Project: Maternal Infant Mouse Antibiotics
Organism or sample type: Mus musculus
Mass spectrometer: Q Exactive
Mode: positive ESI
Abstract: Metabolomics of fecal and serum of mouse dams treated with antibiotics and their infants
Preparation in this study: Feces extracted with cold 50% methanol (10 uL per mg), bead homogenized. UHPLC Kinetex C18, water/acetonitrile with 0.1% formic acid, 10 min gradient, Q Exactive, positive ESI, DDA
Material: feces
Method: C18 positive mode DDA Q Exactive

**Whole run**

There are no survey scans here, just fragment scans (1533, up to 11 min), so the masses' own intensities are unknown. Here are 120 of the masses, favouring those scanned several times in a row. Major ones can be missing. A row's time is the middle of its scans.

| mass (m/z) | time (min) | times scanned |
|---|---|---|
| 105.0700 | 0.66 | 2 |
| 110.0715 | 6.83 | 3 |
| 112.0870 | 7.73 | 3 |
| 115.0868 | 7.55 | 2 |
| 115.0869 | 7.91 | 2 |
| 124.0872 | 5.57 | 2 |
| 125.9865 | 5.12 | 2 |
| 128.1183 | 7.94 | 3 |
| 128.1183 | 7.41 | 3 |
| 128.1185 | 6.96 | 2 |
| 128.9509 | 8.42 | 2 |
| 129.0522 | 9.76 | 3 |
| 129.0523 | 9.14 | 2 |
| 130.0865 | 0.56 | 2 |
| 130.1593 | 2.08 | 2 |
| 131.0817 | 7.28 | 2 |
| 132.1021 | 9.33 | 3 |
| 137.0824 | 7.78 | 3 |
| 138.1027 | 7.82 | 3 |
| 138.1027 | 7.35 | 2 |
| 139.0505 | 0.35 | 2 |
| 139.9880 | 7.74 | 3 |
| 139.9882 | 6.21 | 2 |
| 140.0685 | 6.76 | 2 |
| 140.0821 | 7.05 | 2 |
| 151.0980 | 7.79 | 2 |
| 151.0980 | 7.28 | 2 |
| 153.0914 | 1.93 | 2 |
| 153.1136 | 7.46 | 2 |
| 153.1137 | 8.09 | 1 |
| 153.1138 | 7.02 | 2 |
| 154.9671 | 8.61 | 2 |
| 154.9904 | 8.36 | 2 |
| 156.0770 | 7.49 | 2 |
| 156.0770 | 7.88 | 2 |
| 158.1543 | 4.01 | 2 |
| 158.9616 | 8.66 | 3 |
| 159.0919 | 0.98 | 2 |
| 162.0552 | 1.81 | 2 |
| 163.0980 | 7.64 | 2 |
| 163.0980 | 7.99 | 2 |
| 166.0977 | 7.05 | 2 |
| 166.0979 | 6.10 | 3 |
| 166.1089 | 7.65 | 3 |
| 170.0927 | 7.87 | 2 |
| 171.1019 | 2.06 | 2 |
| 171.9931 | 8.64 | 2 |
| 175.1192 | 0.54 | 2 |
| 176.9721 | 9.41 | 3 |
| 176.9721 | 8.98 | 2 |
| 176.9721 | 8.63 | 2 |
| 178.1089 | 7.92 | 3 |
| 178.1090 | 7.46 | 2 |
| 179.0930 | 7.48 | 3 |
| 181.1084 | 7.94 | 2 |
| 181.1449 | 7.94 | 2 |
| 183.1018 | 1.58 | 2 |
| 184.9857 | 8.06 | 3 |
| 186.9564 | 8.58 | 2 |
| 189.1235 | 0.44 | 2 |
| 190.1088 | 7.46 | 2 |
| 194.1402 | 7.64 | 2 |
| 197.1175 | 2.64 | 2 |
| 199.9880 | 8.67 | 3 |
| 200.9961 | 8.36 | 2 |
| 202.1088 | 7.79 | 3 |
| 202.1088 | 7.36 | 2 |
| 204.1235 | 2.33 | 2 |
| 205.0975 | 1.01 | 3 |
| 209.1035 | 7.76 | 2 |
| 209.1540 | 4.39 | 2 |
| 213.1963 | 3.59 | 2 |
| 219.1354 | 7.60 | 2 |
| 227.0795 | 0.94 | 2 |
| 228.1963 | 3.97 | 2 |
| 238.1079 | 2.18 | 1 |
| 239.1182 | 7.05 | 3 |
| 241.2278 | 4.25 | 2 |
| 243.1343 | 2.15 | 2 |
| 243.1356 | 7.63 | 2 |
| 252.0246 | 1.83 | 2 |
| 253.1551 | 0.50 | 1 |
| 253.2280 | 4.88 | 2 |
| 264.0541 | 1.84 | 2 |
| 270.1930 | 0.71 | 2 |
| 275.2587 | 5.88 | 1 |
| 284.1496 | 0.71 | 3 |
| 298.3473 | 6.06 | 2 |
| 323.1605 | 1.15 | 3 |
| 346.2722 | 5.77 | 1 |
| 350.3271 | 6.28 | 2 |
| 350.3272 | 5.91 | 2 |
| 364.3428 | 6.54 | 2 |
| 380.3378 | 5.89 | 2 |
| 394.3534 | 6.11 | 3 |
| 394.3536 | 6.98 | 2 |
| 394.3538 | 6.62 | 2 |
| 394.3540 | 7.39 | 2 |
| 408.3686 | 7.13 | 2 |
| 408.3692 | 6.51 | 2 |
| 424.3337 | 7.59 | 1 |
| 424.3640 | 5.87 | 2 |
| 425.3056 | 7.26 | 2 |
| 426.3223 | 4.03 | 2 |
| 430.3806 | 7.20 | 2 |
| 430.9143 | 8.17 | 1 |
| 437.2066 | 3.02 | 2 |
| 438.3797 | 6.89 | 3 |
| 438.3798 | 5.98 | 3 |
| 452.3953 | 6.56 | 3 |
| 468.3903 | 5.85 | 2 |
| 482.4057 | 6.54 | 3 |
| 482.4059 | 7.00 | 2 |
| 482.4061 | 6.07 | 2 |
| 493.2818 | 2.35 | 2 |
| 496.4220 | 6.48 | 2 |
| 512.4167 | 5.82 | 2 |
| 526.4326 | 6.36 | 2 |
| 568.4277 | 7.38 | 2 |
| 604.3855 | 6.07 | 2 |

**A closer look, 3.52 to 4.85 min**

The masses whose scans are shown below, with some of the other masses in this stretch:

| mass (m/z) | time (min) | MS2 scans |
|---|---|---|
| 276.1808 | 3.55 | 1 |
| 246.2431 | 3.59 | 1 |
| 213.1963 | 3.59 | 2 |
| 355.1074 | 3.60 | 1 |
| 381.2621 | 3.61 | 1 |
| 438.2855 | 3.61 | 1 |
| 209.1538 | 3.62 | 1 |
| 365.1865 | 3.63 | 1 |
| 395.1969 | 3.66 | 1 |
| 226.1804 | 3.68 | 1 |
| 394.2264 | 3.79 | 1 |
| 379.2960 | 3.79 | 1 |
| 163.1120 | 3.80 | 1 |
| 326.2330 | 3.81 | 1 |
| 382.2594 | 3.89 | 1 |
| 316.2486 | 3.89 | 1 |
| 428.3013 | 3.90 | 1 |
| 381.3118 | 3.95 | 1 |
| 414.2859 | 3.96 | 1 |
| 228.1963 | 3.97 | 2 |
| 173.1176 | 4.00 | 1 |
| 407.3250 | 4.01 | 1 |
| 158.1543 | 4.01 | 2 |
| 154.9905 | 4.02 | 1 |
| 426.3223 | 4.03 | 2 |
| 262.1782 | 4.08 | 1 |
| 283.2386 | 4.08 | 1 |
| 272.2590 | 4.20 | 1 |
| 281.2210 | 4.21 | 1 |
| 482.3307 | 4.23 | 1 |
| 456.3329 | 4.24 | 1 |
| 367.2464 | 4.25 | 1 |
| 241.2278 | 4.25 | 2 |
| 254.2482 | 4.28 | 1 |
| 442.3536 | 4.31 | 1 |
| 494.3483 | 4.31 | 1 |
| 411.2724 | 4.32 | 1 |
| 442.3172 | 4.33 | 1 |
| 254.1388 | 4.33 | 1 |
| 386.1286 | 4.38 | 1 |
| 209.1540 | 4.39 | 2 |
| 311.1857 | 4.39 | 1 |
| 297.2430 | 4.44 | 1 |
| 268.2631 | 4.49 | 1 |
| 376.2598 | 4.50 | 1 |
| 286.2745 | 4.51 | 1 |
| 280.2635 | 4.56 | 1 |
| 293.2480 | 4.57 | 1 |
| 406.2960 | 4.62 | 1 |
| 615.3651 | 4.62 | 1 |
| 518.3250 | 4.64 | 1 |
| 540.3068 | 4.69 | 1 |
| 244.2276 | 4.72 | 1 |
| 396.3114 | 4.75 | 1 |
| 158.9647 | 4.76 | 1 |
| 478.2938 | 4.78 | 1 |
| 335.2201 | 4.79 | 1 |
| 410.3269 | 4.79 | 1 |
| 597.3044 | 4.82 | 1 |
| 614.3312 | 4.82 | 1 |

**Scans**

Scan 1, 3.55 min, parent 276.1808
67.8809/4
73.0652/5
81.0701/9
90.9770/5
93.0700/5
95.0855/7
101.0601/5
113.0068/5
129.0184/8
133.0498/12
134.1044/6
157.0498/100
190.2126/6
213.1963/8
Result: Ion formula probably C13H26NO5+. This scan alone may not settle the call. Much of the strong signal is not assigned to this ion.

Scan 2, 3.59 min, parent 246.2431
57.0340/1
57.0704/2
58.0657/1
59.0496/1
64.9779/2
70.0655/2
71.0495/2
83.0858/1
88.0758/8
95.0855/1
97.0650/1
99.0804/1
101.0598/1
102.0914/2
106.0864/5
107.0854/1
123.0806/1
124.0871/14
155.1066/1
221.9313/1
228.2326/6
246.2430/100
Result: Ion formula C14H32NO2+; adduct and structure open. Class: Fatty Acyls.

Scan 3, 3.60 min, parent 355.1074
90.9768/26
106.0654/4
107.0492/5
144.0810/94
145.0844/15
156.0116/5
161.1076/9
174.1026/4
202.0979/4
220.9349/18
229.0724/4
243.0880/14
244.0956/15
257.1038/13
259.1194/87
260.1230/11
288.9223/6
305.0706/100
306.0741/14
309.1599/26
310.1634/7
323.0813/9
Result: C14H19N4O5S+; most likely C14H18N4O5S as [M+H]+. No structure assigned. This scan alone may not settle the call.

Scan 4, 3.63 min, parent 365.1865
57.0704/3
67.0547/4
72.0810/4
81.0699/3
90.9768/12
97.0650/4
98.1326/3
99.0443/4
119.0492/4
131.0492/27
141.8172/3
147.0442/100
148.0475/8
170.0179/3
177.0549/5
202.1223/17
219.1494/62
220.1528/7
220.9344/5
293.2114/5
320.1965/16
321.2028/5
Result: C22H25N2O3+; most likely C22H24N2O3 as [M+H]+. No structure assigned. Class: Cinnamic acids and derivatives.
Candidates for C22H24N2O3 [M+H]+, with the chance of each:
20% O=C(C=Cc1ccccc1)NCCCCNC(=O)C=Cc1ccc(O)cc1 (in silico)
80% something else

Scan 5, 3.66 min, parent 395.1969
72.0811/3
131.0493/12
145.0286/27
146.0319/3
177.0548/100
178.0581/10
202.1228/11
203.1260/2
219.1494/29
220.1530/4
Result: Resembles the [M+H]+ spectrum of Diferuloyl putrescine (COc1cc(C=CC(=O)NCCCCNC(=O)C=Cc2ccc(O)c(OC)c2)ccc1O, m/z 441.2020); the precursor differs by -CH2O2. Ion C23H27N2O4+, neutral C23H26N2O4. The scaffold is a hypothesis.

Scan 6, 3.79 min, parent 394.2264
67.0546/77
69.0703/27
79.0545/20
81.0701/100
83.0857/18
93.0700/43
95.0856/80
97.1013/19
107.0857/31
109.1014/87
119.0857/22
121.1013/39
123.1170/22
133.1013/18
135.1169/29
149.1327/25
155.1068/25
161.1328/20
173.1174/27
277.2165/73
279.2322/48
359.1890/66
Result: C18H36NO6S+; most likely C18H32O6S as [M+NH4]+. No structure assigned. Class: Fatty Acyls.

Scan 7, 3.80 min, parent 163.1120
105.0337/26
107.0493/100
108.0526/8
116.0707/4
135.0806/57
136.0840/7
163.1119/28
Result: Ion formula C11H15O+; adduct and structure open.
Candidates for C11H16O2 [M+H-H2O]+, with the chance of each:
18% 1-(4-ethoxyphenyl)propan-1-ol, CCOc1ccc(C(O)CC)cc1
82% something else

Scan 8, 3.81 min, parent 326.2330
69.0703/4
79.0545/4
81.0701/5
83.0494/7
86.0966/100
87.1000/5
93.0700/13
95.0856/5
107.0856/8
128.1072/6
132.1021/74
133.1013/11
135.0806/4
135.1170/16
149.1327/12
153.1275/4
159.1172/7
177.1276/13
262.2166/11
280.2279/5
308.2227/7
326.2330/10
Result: C18H32NO4+; most likely C18H31NO4 as [M+H]+. No structure assigned. Class: Carboxylic acids and derivatives.
Candidates for C18H31NO4 [M+H]+, with the chance of each:
21% N-<9,10-dihydrojasmonoyl>-(S)-isoleucine, CCCCCC1C(=O)CCC1CC(=O)NC(C(=O)O)C(C)CC
79% something else

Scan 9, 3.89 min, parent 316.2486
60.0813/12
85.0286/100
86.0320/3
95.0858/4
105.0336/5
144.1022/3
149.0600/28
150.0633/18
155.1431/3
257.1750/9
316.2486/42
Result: Level 3: CAR 10:0 | C17H33NO4 | [M+H]+.

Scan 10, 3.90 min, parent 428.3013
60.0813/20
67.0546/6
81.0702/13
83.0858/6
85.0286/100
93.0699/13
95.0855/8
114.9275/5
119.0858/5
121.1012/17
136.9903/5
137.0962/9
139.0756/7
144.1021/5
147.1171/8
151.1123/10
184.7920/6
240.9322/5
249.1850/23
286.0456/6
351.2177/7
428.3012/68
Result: CAR 16:2;O2, C23H41NO6, [M+H]+; acylcarnitine by its class-specific fragments. The places of the oxygens and of any double bond are not determined.

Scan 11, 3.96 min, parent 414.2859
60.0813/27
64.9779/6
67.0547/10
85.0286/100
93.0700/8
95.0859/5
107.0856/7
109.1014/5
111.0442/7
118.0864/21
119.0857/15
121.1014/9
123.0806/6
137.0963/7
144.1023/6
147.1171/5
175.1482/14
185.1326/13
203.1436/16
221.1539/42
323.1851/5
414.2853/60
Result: Fragments are those of a acylcarnitine. Mass fits CAR 15:2;O2, C22H39NO6, as [M+H]+. The places of the oxygens and of any double bond are not determined.

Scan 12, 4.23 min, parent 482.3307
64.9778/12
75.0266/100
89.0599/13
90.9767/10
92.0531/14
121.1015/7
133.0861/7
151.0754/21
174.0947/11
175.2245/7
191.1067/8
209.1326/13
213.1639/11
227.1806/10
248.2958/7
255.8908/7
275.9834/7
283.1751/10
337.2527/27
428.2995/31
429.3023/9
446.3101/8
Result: C27H48NO4S+; most likely C27H47NO4S as [M+H]+. No structure assigned. Class: Steroids and steroid derivatives.
Candidates for C27H47NO4S [M+H]+, with the chance of each:
52% CSCCNC(=O)CCC(C)C1CCC2C3C(O)CC4CC(O)CCC4(C)C3CC(O)C12C
23% CSCCNC(=O)CCC(C)C1CCC2C3C(O)C(O)C4CC(O)CCC4(C)C3CCC12C
25% something else

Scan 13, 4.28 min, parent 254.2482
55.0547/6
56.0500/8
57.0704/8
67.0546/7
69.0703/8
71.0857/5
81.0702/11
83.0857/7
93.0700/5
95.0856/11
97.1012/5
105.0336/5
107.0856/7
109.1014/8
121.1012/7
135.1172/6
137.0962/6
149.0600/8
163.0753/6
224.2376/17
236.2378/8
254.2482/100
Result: Ion formula C16H32NO+; adduct and structure open.

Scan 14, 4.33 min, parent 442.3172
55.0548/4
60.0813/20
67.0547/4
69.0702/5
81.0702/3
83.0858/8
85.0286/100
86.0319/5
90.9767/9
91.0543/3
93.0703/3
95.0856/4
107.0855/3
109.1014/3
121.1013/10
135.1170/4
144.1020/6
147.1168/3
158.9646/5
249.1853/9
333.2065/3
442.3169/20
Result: CAR 17:2;O2, C24H43NO6, [M+H]+; acylcarnitine by its class-specific fragments. The places of the oxygens and of any double bond are not determined.

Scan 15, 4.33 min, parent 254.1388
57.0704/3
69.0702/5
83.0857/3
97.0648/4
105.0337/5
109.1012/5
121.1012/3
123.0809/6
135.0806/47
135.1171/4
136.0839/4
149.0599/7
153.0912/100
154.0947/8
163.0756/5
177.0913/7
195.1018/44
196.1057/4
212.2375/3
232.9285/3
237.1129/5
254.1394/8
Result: C13H20NO4+; most likely C13H16O4 as [M+NH4]+. No structure assigned. Class: Phenol esters.

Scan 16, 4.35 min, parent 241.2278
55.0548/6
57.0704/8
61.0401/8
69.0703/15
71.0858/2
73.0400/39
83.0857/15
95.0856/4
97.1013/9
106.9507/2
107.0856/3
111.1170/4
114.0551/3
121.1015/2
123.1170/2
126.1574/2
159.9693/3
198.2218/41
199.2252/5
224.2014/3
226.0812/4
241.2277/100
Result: C14H29N2O+; most likely C14H28N2O as [M+H]+. No structure assigned.
Candidates for C14H28N2O [M+H]+, with the chance of each:
8% 5,5-dipentyl-1,3-diazinan-2-one, CCCCCC1(CCCCC)CNC(=O)NC1
8% 4-undecylimidazolidin-2-one, CCCCCCCCCCCC1CNC(=O)N1
84% something else

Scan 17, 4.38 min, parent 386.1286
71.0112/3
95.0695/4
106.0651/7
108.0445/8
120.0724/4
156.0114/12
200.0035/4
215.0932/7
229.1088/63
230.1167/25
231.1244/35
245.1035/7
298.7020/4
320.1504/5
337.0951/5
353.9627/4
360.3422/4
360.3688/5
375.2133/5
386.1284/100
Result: C18H20N5O3S+; most likely C18H19N5O3S as [M+H]+. No structure assigned. Class: Benzene and substituted derivatives.
Candidates for C18H19N5O3S [M+H]+, with the chance of each:
11% Nc1ccc(S(=O)(=O)Nc2nc3ccccc3nc2N2CCOCC2)cc1
89% something else

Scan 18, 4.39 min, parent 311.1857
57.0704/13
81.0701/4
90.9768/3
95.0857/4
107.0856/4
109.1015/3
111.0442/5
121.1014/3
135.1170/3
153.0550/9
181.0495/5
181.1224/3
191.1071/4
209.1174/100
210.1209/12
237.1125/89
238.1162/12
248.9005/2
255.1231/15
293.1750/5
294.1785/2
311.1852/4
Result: Ion formula C17H27O5+; adduct and structure open.

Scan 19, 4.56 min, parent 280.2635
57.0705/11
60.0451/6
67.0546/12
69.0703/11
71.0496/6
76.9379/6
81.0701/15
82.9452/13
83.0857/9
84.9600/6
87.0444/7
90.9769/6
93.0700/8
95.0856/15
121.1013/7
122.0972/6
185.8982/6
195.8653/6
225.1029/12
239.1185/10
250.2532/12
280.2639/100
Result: C18H34NO+; most likely C18H33NO as [M+H]+. No structure assigned.

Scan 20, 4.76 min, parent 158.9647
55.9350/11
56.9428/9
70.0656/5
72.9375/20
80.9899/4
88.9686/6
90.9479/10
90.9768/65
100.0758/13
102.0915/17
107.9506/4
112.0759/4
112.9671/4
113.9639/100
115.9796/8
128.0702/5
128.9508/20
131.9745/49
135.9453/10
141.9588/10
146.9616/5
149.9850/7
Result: Reads as salt cluster ion.

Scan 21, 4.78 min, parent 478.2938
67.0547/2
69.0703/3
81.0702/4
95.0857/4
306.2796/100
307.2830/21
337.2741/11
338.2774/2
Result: [M+H]+ of C23H44NO7P; a weak lead is GP-NAE 18:2, CCCCCC=CCC=CCCCCCCCC(=O)NCCOP(=O)(O)OCC(O)CO or something close to it. Class: Glycerophospholipids.

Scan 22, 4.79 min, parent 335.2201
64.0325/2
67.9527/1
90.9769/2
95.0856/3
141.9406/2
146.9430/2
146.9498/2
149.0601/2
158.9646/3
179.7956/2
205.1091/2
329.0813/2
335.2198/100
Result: Ion formula probably C18H32NaO4+. This scan alone may not settle the call.

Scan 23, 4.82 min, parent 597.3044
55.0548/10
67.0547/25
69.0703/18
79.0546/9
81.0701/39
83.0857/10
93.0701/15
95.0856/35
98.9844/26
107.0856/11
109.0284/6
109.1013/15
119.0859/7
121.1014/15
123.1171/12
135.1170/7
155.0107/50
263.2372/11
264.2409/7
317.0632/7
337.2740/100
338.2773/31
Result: A weak lead: LPI 18:2, C27H49O12P, [M+H]+.

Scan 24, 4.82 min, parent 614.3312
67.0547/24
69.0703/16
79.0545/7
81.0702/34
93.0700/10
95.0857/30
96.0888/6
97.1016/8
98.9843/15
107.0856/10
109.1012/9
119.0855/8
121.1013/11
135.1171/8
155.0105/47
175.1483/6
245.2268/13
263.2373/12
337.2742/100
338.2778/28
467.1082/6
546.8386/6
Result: Appears at about the same time as scan 23, and the two masses fit one molecule, C27H49O12P, as [M+H]+ there and [M+NH4]+ here. A weak lead: LPI 18:2, C27H49O12P, [M+NH4]+.

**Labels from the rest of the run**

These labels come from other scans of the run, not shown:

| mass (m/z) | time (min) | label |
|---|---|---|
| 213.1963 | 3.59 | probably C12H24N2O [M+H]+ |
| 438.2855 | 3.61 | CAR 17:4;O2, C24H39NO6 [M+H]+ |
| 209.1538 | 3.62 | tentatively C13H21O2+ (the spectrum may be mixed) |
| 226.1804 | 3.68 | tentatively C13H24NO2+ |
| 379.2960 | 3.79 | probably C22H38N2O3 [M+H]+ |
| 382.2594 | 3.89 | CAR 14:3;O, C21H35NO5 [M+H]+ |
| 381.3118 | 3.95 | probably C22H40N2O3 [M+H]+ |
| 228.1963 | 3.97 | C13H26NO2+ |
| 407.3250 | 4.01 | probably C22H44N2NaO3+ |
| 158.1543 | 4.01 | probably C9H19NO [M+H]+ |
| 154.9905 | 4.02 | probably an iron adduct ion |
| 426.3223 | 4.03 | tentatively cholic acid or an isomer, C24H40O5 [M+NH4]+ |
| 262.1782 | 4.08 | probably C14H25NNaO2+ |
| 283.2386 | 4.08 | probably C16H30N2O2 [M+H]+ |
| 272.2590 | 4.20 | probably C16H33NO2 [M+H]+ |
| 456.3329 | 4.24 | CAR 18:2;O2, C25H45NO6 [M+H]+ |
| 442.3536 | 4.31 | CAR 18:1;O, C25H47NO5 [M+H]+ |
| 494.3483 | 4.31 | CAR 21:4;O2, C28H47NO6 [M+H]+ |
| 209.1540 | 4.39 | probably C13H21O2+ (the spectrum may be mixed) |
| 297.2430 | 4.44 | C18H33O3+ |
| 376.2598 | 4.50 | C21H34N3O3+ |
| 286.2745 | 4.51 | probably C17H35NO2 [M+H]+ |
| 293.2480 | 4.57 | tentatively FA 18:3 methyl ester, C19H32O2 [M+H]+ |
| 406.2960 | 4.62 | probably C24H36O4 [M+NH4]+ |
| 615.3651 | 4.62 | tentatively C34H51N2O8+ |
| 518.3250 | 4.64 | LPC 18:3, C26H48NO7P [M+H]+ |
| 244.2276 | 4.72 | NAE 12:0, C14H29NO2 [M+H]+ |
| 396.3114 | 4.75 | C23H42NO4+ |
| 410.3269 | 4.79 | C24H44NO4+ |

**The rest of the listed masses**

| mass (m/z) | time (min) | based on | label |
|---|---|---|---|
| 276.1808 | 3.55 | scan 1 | tentatively C13H26NO5+ (the spectrum may be mixed) |
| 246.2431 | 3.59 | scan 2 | C14H32NO2+ |
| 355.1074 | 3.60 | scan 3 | probably C14H18N4O5S [M+H]+ |
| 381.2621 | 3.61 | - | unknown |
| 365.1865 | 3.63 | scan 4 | probably C22H24N2O3 [M+H]+ |
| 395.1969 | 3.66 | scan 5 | probably C23H26N2O4 [M+H]+ |
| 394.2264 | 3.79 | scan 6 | probably C18H32O6S [M+NH4]+ |
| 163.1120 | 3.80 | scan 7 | C11H15O+ |
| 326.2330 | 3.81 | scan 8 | probably C18H31NO4 [M+H]+ |
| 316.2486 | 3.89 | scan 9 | CAR 10:0, C17H33NO4 [M+H]+ |
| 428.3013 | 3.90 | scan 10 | CAR 16:2;O2, C23H41NO6 [M+H]+ |
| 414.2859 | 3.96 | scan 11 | CAR 15:2;O2, C22H39NO6 [M+H]+ |
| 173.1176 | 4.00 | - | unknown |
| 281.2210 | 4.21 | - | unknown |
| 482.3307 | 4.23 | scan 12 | probably C27H47NO4S [M+H]+ |
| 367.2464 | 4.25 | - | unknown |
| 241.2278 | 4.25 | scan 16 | probably C14H28N2O [M+H]+ |
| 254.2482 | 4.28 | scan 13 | C16H32NO+ |
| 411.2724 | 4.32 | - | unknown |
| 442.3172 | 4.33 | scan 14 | CAR 17:2;O2, C24H43NO6 [M+H]+ |
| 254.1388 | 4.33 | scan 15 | probably C13H16O4 [M+NH4]+ |
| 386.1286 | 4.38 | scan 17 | probably C18H19N5O3S [M+H]+ |
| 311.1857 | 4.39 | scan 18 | C17H27O5+ |
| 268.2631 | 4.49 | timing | probably [M+H-H2O]+ of the molecule that gives 286.2745 (C17H35NO2) |
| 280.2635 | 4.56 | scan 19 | probably C18H33NO [M+H]+ |
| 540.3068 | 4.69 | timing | probably [M+Na]+ of the molecule that gives 518.3250 (LPC 18:3) |
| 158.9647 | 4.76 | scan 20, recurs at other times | probably a salt cluster ion (perhaps background, or a peak's tail) |
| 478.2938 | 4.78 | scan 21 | tentatively GP-NAE 18:2 or an isomer, C23H44NO7P [M+H]+ |
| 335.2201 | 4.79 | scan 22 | tentatively C18H32NaO4+ |
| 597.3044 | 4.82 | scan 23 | tentatively LPI 18:2, C27H49O12P [M+H]+ |
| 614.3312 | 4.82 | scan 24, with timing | probably [M+NH4]+ of the molecule that gives 597.3044 (tentatively LPI 18:2) |

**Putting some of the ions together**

- At 4.51 min, 2 masses probably come from one molecule, C17H35NO2: 286.2745 [M+H]+ and 268.2631 [M+H-H2O]+.
- At 4.64 min, 2 masses probably come from one molecule, LPC 18:3 (C26H48NO7P): 518.3250 [M+H]+ and 540.3068 [M+Na]+.
- At 4.82 min, 2 masses probably come from one molecule, tentatively LPI 18:2 (C27H49O12P): 597.3044 [M+H]+ and 614.3312 [M+NH4]+.